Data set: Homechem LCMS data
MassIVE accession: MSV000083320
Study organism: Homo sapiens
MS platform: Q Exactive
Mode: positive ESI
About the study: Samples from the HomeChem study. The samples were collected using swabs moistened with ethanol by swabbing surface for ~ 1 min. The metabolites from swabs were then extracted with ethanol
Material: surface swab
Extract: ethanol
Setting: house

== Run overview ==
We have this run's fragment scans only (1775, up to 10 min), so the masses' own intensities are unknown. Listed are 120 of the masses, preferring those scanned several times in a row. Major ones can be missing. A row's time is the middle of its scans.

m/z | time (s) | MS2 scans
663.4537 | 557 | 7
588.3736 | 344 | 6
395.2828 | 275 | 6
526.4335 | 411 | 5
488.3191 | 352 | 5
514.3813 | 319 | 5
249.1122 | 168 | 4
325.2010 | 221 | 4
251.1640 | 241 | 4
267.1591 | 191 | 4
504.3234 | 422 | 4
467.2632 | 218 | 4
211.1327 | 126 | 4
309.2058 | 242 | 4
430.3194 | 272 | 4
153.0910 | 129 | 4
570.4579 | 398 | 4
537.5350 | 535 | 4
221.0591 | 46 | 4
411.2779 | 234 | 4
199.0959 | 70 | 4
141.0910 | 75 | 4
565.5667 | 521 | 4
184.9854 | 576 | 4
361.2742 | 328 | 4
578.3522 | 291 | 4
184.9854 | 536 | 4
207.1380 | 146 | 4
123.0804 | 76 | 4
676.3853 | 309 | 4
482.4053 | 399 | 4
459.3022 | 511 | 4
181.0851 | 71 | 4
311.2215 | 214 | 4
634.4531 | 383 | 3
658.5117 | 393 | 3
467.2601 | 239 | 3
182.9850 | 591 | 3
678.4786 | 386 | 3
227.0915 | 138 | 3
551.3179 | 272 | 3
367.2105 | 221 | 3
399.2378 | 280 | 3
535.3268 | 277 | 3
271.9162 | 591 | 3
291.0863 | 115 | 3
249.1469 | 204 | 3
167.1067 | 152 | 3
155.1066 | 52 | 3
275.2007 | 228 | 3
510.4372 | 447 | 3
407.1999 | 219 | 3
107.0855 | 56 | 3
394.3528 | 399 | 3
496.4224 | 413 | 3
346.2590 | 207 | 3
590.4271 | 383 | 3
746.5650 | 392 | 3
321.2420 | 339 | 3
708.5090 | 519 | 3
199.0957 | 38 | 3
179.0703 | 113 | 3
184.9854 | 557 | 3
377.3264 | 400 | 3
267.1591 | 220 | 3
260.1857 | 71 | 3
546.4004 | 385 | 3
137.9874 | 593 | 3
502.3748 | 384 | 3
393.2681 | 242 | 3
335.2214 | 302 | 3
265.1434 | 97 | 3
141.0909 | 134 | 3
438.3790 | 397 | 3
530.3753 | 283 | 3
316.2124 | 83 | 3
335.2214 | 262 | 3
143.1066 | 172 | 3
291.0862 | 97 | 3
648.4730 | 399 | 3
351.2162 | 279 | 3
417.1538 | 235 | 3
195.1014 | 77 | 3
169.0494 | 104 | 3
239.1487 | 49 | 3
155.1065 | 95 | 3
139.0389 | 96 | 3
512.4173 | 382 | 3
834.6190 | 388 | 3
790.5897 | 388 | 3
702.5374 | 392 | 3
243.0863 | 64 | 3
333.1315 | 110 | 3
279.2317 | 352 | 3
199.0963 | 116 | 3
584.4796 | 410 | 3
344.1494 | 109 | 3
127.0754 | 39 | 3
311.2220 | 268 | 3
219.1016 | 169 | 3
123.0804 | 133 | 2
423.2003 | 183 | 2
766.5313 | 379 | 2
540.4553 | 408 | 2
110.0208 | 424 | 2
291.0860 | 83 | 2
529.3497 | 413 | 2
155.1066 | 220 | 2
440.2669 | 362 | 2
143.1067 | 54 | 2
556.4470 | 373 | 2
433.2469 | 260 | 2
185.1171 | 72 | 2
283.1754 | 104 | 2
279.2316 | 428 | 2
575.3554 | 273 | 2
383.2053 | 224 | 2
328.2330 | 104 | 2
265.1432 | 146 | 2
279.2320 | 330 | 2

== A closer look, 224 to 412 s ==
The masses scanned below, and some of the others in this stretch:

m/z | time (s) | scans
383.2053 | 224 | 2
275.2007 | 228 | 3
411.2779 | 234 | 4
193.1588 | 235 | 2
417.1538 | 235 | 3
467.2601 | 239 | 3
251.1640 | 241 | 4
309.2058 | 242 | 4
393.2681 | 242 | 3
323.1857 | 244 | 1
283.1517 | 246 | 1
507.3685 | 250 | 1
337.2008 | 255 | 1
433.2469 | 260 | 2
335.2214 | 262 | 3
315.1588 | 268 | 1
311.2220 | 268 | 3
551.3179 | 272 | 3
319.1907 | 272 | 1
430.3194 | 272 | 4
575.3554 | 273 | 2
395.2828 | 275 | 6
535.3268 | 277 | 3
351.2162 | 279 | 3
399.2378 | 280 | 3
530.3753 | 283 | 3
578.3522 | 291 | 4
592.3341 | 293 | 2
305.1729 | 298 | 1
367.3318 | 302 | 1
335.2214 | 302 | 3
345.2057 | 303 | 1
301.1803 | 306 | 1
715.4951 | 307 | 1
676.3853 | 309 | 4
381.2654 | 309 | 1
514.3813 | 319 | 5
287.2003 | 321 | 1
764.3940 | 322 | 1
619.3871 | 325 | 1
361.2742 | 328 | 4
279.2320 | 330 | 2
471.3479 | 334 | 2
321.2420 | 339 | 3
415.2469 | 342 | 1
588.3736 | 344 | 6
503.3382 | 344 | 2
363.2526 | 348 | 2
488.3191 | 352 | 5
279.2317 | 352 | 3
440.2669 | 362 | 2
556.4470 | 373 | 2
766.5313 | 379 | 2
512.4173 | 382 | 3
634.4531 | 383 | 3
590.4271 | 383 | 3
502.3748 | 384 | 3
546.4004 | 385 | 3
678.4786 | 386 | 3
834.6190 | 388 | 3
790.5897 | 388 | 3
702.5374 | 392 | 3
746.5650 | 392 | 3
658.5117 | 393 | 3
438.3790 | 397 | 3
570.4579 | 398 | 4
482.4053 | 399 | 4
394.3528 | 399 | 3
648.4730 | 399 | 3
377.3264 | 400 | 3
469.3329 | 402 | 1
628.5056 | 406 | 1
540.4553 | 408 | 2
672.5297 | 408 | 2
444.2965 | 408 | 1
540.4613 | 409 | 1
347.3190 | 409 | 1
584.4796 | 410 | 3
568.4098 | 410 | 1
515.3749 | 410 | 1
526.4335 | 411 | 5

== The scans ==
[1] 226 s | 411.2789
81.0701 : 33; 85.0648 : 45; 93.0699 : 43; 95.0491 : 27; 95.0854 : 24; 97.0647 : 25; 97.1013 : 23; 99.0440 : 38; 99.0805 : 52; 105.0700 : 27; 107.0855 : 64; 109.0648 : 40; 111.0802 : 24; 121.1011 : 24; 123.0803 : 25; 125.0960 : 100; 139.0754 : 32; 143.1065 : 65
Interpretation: Low-mass fragments fit 143.1065 C8H15O2+, 109.0648 C7H9O+, 107.0855 C8H11+, 105.0700 C8H9+, 99.0805 C6H11O+, 99.0440 C5H7O2+, 97.1013 C7H13+, 97.0647 C6H9O+, 95.0854 C7H11+, 95.0491 C6H7O+, 93.0699 C7H9+, 85.0648 C5H9O+, 81.0701 C6H9+.

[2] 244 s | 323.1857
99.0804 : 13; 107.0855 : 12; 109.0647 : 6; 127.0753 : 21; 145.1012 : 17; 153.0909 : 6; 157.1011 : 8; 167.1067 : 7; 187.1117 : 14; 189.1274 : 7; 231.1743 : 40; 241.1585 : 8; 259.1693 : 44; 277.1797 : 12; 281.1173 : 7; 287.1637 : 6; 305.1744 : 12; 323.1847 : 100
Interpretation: Composition C18H27O5+; not identified further.
Fragment ions: m/z 99.0804 C6H11O+; m/z 107.0855 C8H11+; m/z 109.0647 C7H9O+; m/z 127.0753 C7H11O2+; m/z 145.1012 C11H13+; m/z 153.0909 C9H13O2+; m/z 157.1011 C12H13+; m/z 167.1067 C10H15O2+; m/z 187.1117 C13H15O+; m/z 189.1274 C13H17O+; m/z 231.1743 C16H23O+ loss of C2H4O4; m/z 241.1585 C17H21O+; m/z 259.1693 C17H23O2+ loss of CH2O2 + H2O; m/z 277.1797 C17H25O3+ loss of CH2O2; m/z 287.1637 C18H23O3+ loss of 2 H2O; m/z 305.1744 C18H25O4+ loss of H2O; m/z 323.1847 precursor

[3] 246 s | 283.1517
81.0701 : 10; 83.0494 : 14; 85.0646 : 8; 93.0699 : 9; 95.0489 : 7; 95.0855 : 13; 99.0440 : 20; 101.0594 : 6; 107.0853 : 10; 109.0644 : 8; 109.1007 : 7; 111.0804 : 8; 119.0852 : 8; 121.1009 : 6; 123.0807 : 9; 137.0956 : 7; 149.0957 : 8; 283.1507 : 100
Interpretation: C13H24NaO5+; most likely C13H24O5 as [M+Na]+. No structure assigned. This ion alone may not settle the call.
Fragment ions: m/z 81.0701 C6H9+; m/z 83.0494 C5H7O+; m/z 85.0646 C5H9O+; m/z 93.0699 C7H9+; m/z 95.0489 C6H7O+; m/z 95.0855 C7H11+; m/z 99.0440 C5H7O2+; m/z 101.0594 C5H9O2+; m/z 107.0853 C8H11+; m/z 109.0644 C7H9O+; m/z 109.1007 C8H13+; m/z 111.0804 C7H11O+; m/z 119.0852 C9H11+; m/z 137.0956 C9H13O+; m/z 149.0957 C10H13O+; m/z 283.1507 precursor

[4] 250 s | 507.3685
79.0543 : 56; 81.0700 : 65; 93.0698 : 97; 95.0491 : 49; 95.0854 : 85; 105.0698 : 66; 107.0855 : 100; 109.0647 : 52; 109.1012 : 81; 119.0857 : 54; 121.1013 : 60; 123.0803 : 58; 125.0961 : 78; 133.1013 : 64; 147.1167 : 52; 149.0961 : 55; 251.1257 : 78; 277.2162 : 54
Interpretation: Composition C30H51O6+; not identified further. Likely class: Prenol lipids.
Fragment ions: m/z 79.0543 C6H7+; m/z 81.0700 C6H9+; m/z 93.0698 C7H9+; m/z 95.0491 C6H7O+; m/z 95.0854 C7H11+; m/z 105.0698 C8H9+; m/z 107.0855 C8H11+; m/z 109.0647 C7H9O+; m/z 109.1012 C8H13+; m/z 119.0857 C9H11+; m/z 133.1013 C10H13+; m/z 147.1167 C11H15+; m/z 149.0961 C10H13O+; m/z 277.2162 C18H29O2+

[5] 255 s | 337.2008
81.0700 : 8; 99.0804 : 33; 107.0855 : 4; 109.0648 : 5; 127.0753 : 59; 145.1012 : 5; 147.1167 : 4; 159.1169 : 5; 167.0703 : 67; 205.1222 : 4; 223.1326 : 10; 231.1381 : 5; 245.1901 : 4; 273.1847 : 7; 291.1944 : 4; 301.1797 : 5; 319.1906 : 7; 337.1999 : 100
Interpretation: Best ion formula, uncertain: C19H29O5+.
Fragment ions: m/z 81.0700 C6H9+; m/z 99.0804 C6H11O+; m/z 107.0855 C8H11+; m/z 109.0648 C7H9O+; m/z 127.0753 C7H11O2+; m/z 145.1012 C11H13+; m/z 147.1167 C11H15+; m/z 159.1169 C12H15+; m/z 167.0703 C9H11O3+; m/z 205.1222 C13H17O2+; m/z 223.1326 C13H19O3+; m/z 231.1381 C15H19O2+; m/z 245.1901 C17H25O+ loss of C2H4O4; m/z 273.1847 C18H25O2+ loss of CH2O2 + H2O; m/z 291.1944 C18H27O3+ loss of CH2O2; m/z 301.1797 C19H25O3+ loss of 2 H2O; m/z 319.1906 C19H27O4+ loss of H2O; m/z 337.1999 precursor

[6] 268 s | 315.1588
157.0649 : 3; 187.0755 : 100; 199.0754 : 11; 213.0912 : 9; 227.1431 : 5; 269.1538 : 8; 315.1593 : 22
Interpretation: Composition C19H23O4+; not identified further.
Fragment ions: m/z 187.0755 C12H11O2+; m/z 199.0754 C13H11O2+; m/z 213.0912 C14H13O2+; m/z 227.1431 C16H19O+ loss of C3H4O3; m/z 269.1538 C18H21O2+ loss of CH2O2; m/z 315.1593 precursor

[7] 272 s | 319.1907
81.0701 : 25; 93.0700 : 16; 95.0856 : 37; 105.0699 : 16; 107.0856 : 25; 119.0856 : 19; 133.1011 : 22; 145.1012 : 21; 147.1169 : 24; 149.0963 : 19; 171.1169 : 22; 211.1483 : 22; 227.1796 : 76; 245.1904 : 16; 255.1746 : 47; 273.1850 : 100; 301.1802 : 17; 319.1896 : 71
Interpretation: Composition C19H27O4+; not identified further.
Fragment ions: m/z 81.0701 C6H9+; m/z 93.0700 C7H9+; m/z 95.0856 C7H11+; m/z 105.0699 C8H9+; m/z 107.0856 C8H11+; m/z 119.0856 C9H11+; m/z 133.1011 C10H13+; m/z 145.1012 C11H13+; m/z 147.1169 C11H15+; m/z 149.0963 C10H13O+; m/z 171.1169 C13H15+; m/z 211.1483 C16H19+; m/z 227.1796 C17H23+ loss of C2H4O4; m/z 245.1904 C17H25O+ loss of C2H2O3; m/z 255.1746 C18H23O+ loss of CH2O2 + H2O; m/z 273.1850 C18H25O2+ loss of CH2O2; m/z 301.1802 C19H25O3+ loss of H2O; m/z 319.1896 precursor

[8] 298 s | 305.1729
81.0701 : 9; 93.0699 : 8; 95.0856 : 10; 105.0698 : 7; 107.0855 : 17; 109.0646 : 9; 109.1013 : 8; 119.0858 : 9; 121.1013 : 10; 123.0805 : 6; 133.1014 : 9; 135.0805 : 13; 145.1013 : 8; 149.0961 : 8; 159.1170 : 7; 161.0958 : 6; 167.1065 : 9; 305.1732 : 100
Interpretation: Low-mass fragments fit 159.1170 C12H15+, 149.0961 C10H13O+, 145.1013 C11H13+, 133.1014 C10H13+, 119.0858 C9H11+, 109.1013 C8H13+, 107.0855 C8H11+, 105.0698 C8H9+, 95.0856 C7H11+, 93.0699 C7H9+, 81.0701 C6H9+. Candidate ion formulas, none certain: C16H26NaO4+ 0.09.

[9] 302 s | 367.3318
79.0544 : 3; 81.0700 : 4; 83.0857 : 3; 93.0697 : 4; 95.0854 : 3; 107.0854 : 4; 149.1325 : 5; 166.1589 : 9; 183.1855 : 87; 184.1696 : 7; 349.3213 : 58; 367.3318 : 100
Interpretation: Composition C22H43N2O2+; not identified further.
Fragment ions: m/z 81.0700 C6H9+; m/z 93.0697 C7H9+; m/z 107.0854 C8H11+; m/z 149.1325 C11H17+; m/z 166.1589 C11H20N+; m/z 183.1855 C11H23N2+; m/z 184.1696 C11H22NO+; m/z 349.3213 C22H41N2O+ loss of H2O; m/z 367.3318 precursor

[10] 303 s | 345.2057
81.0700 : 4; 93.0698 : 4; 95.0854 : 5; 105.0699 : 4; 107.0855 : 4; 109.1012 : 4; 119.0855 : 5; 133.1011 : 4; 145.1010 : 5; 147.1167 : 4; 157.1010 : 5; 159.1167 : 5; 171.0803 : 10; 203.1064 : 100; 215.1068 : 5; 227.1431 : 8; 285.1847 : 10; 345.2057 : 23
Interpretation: Composition C21H29O4+; not identified further.
Fragment ions: m/z 95.0854 C7H11+; m/z 109.1012 C8H13+; m/z 119.0855 C9H11+; m/z 133.1011 C10H13+; m/z 145.1010 C11H13+; m/z 147.1167 C11H15+; m/z 157.1010 C12H13+; m/z 159.1167 C12H15+; m/z 171.0803 C12H11O+; m/z 203.1064 C13H15O2+; m/z 215.1068 C14H15O2+; m/z 227.1431 C16H19O+; m/z 285.1847 C19H25O2+ loss of C2H4O2; m/z 345.2057 precursor

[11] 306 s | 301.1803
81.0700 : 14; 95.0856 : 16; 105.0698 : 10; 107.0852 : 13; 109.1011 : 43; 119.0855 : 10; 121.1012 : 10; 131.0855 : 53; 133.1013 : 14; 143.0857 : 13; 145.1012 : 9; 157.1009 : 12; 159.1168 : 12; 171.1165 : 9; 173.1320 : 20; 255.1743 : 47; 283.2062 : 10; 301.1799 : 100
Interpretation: C19H25O3+; most likely C19H24O3 as [M+H]+. No structure assigned.
Fragment ions: m/z 81.0700 C6H9+; m/z 95.0856 C7H11+; m/z 105.0698 C8H9+; m/z 107.0852 C8H11+; m/z 109.1011 C8H13+; m/z 119.0855 C9H11+; m/z 131.0855 C10H11+; m/z 133.1013 C10H13+; m/z 143.0857 C11H11+; m/z 145.1012 C11H13+; m/z 157.1009 C12H13+; m/z 159.1168 C12H15+; m/z 171.1165 C13H15+; m/z 173.1320 C13H17+; m/z 255.1743 C18H23O+ loss of CH2O2; m/z 301.1799 precursor
Ranked candidates for C19H24O3 [M+H]+: Angustanoic acid G, CC(=O)c1ccc2c(c1)CCC1C(C)(C(=O)O)CCCC21C: 0.49; not listed: 0.51

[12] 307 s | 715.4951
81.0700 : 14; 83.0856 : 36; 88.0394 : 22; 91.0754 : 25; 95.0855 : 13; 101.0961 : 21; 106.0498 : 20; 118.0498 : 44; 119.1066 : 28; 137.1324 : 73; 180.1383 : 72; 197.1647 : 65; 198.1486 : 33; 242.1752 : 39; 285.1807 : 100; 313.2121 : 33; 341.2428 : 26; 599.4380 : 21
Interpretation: Low-mass fragments fit 137.1324 C10H17+, 119.1066 C6H15O2+, 118.0498 C4H8NO3+, 106.0498 C3H8NO3+, 101.0961 C6H13O+, 95.0855 C7H11+, 91.0754 C4H11O2+, 88.0394 C3H6NO2+, 83.0856 C6H11+, 81.0700 C6H9+.

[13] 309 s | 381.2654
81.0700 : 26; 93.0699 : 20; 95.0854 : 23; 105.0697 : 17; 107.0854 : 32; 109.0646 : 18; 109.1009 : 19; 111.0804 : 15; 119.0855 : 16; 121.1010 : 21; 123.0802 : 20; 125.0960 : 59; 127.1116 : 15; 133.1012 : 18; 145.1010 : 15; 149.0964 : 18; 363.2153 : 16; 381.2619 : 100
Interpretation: Best ion formula, uncertain: C22H37O5+.
Fragment ions: m/z 81.0700 C6H9+; m/z 93.0699 C7H9+; m/z 95.0854 C7H11+; m/z 105.0697 C8H9+; m/z 107.0854 C8H11+; m/z 109.0646 C7H9O+; m/z 109.1009 C8H13+; m/z 111.0804 C7H11O+; m/z 119.0855 C9H11+; m/z 127.1116 C8H15O+; m/z 133.1012 C10H13+; m/z 145.1010 C11H13+; m/z 149.0964 C10H13O+; m/z 381.2619 precursor

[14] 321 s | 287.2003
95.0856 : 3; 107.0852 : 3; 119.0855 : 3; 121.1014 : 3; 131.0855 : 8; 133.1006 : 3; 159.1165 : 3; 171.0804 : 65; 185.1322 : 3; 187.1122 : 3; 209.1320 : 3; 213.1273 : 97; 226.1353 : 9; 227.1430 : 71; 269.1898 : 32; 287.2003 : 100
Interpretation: Composition C19H27O2+; not identified further.
Fragment ions: m/z 131.0855 C10H11+; m/z 171.0804 C12H11O+; m/z 213.1273 C15H17O+ loss of C4H10O; m/z 227.1430 C16H19O+ loss of C3H8O; m/z 269.1898 C19H25O+ loss of H2O; m/z 287.2003 precursor

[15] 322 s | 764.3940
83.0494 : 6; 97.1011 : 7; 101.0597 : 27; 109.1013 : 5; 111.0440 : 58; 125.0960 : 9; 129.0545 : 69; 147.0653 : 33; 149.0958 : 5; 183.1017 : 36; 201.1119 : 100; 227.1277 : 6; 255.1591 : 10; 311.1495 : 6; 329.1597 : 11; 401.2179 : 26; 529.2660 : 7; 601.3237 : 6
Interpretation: Low-mass fragments fit 129.0545 C6H9O3+, 111.0440 C6H7O2+, 101.0597 C5H9O2+, 97.1011 C7H13+, 83.0494 C5H7O+.

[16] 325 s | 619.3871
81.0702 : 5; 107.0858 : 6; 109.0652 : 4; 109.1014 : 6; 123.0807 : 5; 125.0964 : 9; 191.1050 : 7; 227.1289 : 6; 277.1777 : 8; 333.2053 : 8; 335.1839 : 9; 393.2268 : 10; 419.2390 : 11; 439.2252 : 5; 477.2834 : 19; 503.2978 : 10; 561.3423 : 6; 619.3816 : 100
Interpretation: Best ion formula, uncertain: C35H55O9+. This scan alone may not settle the call.
Fragment ions: m/z 81.0702 C6H9+; m/z 107.0858 C8H11+; m/z 109.0652 C7H9O+; m/z 109.1014 C8H13+; m/z 333.2053 C20H29O4+; m/z 335.1839 C19H27O5+; m/z 393.2268 C22H33O6+; m/z 477.2834 C27H41O7+; m/z 503.2978 C29H43O7+; m/z 561.3423 C32H49O8+ loss of C3H6O; m/z 619.3816 precursor

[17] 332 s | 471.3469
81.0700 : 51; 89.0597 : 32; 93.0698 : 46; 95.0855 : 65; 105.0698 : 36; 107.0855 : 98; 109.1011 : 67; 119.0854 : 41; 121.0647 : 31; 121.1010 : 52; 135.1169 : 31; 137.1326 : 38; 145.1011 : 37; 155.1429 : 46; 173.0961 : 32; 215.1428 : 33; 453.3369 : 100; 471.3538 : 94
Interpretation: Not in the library, but it fragments like terpestacin (CC1=CCC2(C)C(=O)C(=O)C(=C(C)CO)C2CCC(C)C(O)CCC(C)=CCC1) offset by +68.0626 = +C5H8. Ion C30H47O4+, neutral C30H46O4. Treat the relationship as a lead only.
Fragment ions: m/z 81.0700 C6H9+; m/z 93.0698 C7H9+; m/z 95.0855 C7H11+; m/z 105.0698 C8H9+; m/z 107.0855 C8H11+; m/z 109.1011 C8H13+; m/z 119.0854 C9H11+; m/z 121.0647 C8H9O+; m/z 135.1169 C10H15+; m/z 145.1011 C11H13+; m/z 173.0961 C12H13O+; m/z 453.3369 C30H45O3+ loss of H2O

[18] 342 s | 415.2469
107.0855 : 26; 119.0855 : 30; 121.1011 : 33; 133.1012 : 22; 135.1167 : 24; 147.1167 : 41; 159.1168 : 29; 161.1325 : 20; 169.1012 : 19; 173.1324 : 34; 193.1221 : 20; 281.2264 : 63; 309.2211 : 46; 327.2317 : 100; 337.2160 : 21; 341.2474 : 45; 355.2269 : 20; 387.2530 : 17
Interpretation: Composition C25H35O5+; not identified further.
Fragment ions: m/z 107.0855 C8H11+; m/z 119.0855 C9H11+; m/z 133.1012 C10H13+; m/z 135.1167 C10H15+; m/z 147.1167 C11H15+; m/z 159.1168 C12H15+; m/z 161.1325 C12H17+; m/z 169.1012 C13H13+; m/z 173.1324 C13H17+; m/z 193.1221 C12H17O2+; m/z 281.2264 C21H29+; m/z 309.2211 C22H29O+; m/z 327.2317 C22H31O2+ loss of C3H4O3; m/z 337.2160 C23H29O2+ loss of C2H6O3; m/z 341.2474 C23H33O2+ loss of C2H2O3; m/z 355.2269 C23H31O3+ loss of C2H4O2; m/z 387.2530 C24H35O4+ loss of CO

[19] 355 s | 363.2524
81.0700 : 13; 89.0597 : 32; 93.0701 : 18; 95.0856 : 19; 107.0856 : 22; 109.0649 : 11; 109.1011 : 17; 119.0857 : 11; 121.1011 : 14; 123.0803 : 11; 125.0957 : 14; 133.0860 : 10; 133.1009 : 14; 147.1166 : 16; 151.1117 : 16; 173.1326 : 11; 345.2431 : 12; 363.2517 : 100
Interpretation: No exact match. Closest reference: 6-Oxocativic acid, CC1=CC(=O)C2C(C)(C)CCCC2(C)C1CCC(C)CC(=O)O ([M+H]+ 321.2424), shifted by +42.0106 (+C2H2O). Formula C22H34O4, [M+H]+. The link is tentative.
Fragment ions: m/z 81.0700 C6H9+; m/z 93.0701 C7H9+; m/z 95.0856 C7H11+; m/z 107.0856 C8H11+; m/z 109.0649 C7H9O+; m/z 109.1011 C8H13+; m/z 119.0857 C9H11+; m/z 133.1009 C10H13+; m/z 147.1166 C11H15+; m/z 151.1117 C10H15O+; m/z 173.1326 C13H17+; m/z 345.2431 C22H33O3+ loss of H2O; m/z 363.2517 precursor

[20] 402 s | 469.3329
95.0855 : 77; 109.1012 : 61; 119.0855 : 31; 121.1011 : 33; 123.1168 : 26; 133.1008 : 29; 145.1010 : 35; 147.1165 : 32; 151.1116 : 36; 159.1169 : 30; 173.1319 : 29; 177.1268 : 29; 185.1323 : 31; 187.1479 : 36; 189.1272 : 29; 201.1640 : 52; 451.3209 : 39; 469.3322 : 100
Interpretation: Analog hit: Alisol B 23-acetate | CC(=O)OC(CC(C)C1=C2CC(O)C3C4(C)CCC(=O)C(C)(C)C4CCC3(C)C2(C)CC1)C1OC1(C)C | [M+H-H2O]+ | delta -28.0313 | -C2H4. Ion formula C30H45O4+. Treat the relationship as a lead only.
Fragment ions: m/z 95.0855 C7H11+; m/z 109.1012 C8H13+; m/z 119.0855 C9H11+; m/z 123.1168 C9H15+; m/z 133.1008 C10H13+; m/z 145.1010 C11H13+; m/z 147.1165 C11H15+; m/z 159.1169 C12H15+; m/z 173.1319 C13H17+; m/z 177.1268 C12H17O+; m/z 185.1323 C14H17+; m/z 187.1479 C14H19+; m/z 189.1272 C13H17O+; m/z 201.1640 C15H21+; m/z 469.3322 precursor

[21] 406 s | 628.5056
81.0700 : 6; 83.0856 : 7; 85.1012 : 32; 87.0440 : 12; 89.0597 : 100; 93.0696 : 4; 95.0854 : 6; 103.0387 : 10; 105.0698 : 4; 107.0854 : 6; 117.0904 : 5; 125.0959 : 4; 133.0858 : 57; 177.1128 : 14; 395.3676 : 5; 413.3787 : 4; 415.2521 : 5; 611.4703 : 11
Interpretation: Low-mass fragments fit 133.0858 C6H13O3+, 107.0854 C8H11+, 103.0387 C4H7O3+, 95.0854 C7H11+, 89.0597 C4H9O2+, 87.0440 C4H7O2+, 85.1012 C6H13+, 83.0856 C6H11+, 81.0700 C6H9+.

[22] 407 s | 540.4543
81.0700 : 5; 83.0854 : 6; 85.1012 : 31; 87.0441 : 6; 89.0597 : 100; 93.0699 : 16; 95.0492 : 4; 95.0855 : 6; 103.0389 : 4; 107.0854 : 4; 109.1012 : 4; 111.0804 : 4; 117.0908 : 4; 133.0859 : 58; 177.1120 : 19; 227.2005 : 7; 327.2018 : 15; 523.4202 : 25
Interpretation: Low-mass fragments fit 133.0859 C6H13O3+, 95.0855 C7H11+, 93.0699 C7H9+, 89.0597 C4H9O2+, 87.0441 C4H7O2+, 85.1012 C6H13+, 83.0854 C6H11+, 81.0700 C6H9+.

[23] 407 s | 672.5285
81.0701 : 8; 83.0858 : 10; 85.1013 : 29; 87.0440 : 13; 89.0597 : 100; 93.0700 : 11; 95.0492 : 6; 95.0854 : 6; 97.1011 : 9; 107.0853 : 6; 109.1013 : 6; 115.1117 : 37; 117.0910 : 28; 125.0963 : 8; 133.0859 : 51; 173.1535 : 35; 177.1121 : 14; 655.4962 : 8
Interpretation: C34H74NO11+; most likely C34H70O11 as [M+NH4]+. No structure assigned. This scan alone may not settle the call.
Fragment ions: m/z 81.0701 C6H9+; m/z 83.0858 C6H11+; m/z 85.1013 C6H13+; m/z 87.0440 C4H7O2+; m/z 89.0597 C4H9O2+; m/z 93.0700 C7H9+; m/z 95.0492 C6H7O+; m/z 95.0854 C7H11+; m/z 97.1011 C7H13+; m/z 107.0853 C8H11+; m/z 109.1013 C8H13+; m/z 115.1117 C7H15O+; m/z 117.0910 C6H13O2+; m/z 133.0859 C6H13O3+; m/z 173.1535 C10H21O2+; m/z 177.1121 C8H17O4+; m/z 655.4962 C34H71O11+ loss of NH3

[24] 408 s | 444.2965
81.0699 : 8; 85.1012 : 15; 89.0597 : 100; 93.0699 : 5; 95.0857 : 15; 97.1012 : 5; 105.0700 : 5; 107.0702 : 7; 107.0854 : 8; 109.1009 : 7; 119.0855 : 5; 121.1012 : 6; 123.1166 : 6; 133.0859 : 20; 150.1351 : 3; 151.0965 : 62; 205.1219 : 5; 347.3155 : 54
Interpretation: Tentatively 2-[2-(2-tetradecoxyethoxy)ethoxy]ethyl hydrogen sulfate, CCCCCCCCCCCCCCOCCOCCOCCOS(=O)(=O)O or a related isomer (C20H42O7S, [M+NH4]+). Likely class: Organic sulfuric acids and derivatives.
Fragment ions: m/z 81.0699 C6H9+; m/z 85.1012 C6H13+; m/z 89.0597 C4H9O2+; m/z 93.0699 C7H9+; m/z 95.0857 C7H11+; m/z 97.1012 C7H13+; m/z 105.0700 C8H9+; m/z 107.0702 C4H11O3+; m/z 107.0854 C8H11+; m/z 109.1009 C8H13+; m/z 119.0855 C9H11+; m/z 123.1166 C9H15+; m/z 133.0859 C6H13O3+; m/z 151.0965 C6H15O4+; m/z 205.1219 C13H17O2+; m/z 347.3155 C20H43O4+ loss of H3NO3S

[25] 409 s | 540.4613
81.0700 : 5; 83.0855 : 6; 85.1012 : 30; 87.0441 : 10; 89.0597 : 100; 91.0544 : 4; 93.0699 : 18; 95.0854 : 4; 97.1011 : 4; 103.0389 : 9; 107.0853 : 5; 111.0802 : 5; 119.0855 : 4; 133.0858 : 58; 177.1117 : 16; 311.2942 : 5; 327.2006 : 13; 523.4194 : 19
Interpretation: Low-mass fragments fit 133.0858 C6H13O3+, 103.0389 C4H7O3+, 93.0699 C7H9+, 89.0597 C4H9O2+, 87.0441 C4H7O2+, 85.1012 C6H13+, 83.0855 C6H11+, 81.0700 C6H9+.

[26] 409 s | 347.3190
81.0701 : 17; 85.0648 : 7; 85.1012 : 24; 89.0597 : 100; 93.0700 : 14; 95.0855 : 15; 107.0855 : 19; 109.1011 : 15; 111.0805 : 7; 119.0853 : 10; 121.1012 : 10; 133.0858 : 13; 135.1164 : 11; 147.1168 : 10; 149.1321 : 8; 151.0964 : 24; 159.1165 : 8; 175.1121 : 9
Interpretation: Low-mass fragments fit 147.1168 C11H15+, 135.1164 C10H15+, 133.0858 C6H13O3+, 119.0853 C9H11+, 111.0805 C7H11O+, 109.1011 C8H13+, 107.0855 C8H11+, 95.0855 C7H11+, 93.0700 C7H9+, 89.0597 C4H9O2+, 85.1012 C6H13+, 85.0648 C5H9O+, 81.0701 C6H9+.

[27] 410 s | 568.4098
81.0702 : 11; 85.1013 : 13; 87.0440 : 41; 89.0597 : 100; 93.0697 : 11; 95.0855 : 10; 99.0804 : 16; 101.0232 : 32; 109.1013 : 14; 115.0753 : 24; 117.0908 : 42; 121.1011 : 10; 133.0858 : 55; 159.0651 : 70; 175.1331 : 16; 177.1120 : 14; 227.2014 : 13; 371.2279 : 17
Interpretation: Low-mass fragments fit 133.0858 C6H13O3+, 115.0753 C6H11O2+, 109.1013 C8H13+, 101.0232 C4H5O3+, 99.0804 C6H11O+, 95.0855 C7H11+, 93.0697 C7H9+, 89.0597 C4H9O2+, 87.0440 C4H7O2+, 85.1013 C6H13+, 81.0702 C6H9+.

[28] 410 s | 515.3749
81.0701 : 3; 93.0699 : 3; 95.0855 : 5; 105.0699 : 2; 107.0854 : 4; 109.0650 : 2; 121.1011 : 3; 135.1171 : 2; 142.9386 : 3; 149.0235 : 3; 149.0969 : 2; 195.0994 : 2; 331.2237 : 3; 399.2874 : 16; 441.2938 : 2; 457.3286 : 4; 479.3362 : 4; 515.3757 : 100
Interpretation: Best ion formula, uncertain: C32H51O5+. This scan alone may not settle the call.
Fragment ions: m/z 81.0701 C6H9+; m/z 93.0699 C7H9+; m/z 95.0855 C7H11+; m/z 105.0699 C8H9+; m/z 107.0854 C8H11+; m/z 109.0650 C7H9O+; m/z 135.1171 C10H15+; m/z 149.0235 C8H5O3+; m/z 149.0969 C10H13O+; m/z 399.2874 C26H39O3+; m/z 515.3757 precursor
Ranked candidates for C32H50O5 [M+H]+: Alisol B 23-acetate, CC(=O)OC(CC(C)C1=C2CC(O)C3C4(C)CCC(=O)C(C)(C)C4CCC3(C)C2(C)CC1)C1OC1(C)C: 0.26; Astraeusin G, CC(=O)OC(CC=C(C)C(=O)O)C(C)C1CCC2(C)C3=C(CCC12C)C1(C)CCC(O)C(C)(C)C1CC3: 0.04; not listed: 0.70

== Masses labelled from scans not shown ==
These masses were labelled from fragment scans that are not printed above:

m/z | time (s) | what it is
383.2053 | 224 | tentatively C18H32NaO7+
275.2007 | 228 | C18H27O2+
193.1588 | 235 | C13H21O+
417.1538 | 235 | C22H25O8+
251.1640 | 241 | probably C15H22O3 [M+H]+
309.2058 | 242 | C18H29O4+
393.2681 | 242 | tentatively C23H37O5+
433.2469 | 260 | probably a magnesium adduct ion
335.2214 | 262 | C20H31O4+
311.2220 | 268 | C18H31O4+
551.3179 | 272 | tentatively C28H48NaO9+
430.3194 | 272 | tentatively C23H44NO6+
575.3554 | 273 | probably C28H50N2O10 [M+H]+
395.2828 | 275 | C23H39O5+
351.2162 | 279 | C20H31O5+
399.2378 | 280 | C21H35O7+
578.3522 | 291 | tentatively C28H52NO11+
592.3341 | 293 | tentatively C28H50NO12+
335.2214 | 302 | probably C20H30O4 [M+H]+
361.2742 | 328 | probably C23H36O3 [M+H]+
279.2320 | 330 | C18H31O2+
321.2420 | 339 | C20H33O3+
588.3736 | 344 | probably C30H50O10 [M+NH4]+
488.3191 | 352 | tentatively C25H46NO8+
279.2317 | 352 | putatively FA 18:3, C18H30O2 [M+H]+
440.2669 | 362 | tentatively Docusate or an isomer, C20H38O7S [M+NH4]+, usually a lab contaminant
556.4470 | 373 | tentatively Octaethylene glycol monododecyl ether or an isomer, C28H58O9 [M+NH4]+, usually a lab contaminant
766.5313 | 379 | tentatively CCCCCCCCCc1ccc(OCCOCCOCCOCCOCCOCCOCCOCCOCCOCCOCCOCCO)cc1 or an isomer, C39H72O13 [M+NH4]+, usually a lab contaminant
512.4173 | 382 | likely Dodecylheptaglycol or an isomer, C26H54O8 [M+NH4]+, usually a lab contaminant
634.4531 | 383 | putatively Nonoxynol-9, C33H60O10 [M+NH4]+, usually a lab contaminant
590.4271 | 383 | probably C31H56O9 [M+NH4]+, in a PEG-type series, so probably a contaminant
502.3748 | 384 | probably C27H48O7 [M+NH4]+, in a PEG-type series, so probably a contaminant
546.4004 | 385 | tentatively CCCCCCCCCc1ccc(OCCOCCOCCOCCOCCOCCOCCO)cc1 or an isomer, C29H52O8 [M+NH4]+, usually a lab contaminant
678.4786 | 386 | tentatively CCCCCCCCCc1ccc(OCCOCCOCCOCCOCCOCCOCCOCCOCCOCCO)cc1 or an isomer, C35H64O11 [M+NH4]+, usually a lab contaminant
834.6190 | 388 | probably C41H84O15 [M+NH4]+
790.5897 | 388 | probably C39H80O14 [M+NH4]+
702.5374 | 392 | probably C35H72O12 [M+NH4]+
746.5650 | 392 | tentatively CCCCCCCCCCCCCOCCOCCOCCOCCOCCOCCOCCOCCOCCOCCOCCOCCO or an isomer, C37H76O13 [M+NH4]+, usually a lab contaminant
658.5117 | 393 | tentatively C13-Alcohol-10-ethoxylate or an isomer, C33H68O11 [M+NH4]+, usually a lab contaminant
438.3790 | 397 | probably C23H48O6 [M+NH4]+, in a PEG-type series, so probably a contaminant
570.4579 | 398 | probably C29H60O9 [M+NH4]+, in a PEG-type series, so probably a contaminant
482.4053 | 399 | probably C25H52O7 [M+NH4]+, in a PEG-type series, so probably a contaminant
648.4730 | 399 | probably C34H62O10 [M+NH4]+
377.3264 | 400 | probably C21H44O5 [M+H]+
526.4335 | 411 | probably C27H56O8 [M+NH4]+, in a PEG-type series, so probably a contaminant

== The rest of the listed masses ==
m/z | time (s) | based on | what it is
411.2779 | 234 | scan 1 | unknown
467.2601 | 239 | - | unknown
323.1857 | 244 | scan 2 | C18H27O5+
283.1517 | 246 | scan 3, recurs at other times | probably C13H24O5 [M+Na]+ (perhaps background, or a peak's tail)
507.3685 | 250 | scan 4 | C30H51O6+
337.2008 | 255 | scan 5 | tentatively C19H29O5+
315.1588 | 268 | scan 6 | C19H23O4+
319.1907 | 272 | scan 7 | C19H27O4+
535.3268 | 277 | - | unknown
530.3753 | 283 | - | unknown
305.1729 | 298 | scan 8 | unknown
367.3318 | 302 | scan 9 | C22H43N2O2+
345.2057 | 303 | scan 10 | C21H29O4+
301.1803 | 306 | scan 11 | probably C19H24O3 [M+H]+
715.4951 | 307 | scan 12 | unknown
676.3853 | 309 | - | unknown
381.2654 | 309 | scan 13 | tentatively C22H37O5+
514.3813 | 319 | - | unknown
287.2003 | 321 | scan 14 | C19H27O2+
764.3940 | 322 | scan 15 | unknown
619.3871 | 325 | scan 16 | tentatively C35H55O9+
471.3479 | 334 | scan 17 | C30H47O4+
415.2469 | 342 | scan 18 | C25H35O5+
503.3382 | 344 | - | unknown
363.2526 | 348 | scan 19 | probably C22H34O4 [M+H]+
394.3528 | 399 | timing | probably [M+NH4]+ of the molecule that gives 377.3264 (C21H44O5)
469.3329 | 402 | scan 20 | C30H45O4+
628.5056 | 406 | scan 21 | unknown
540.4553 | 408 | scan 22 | unknown
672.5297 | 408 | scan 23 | probably C34H70O11 [M+NH4]+
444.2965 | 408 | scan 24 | tentatively 2-[2-(2-tetradecoxyethoxy)ethoxy]ethyl hydrogen sulfate or an isomer, C20H42O7S [M+NH4]+, usually a lab contaminant
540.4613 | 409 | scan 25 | unknown
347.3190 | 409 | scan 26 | unknown
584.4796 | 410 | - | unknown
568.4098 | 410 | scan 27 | unknown
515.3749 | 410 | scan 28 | tentatively C32H51O5+

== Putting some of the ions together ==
- At 400 s, 2 masses probably come from one molecule, C21H44O5: 377.3264 [M+H]+ and 394.3528 [M+NH4]+.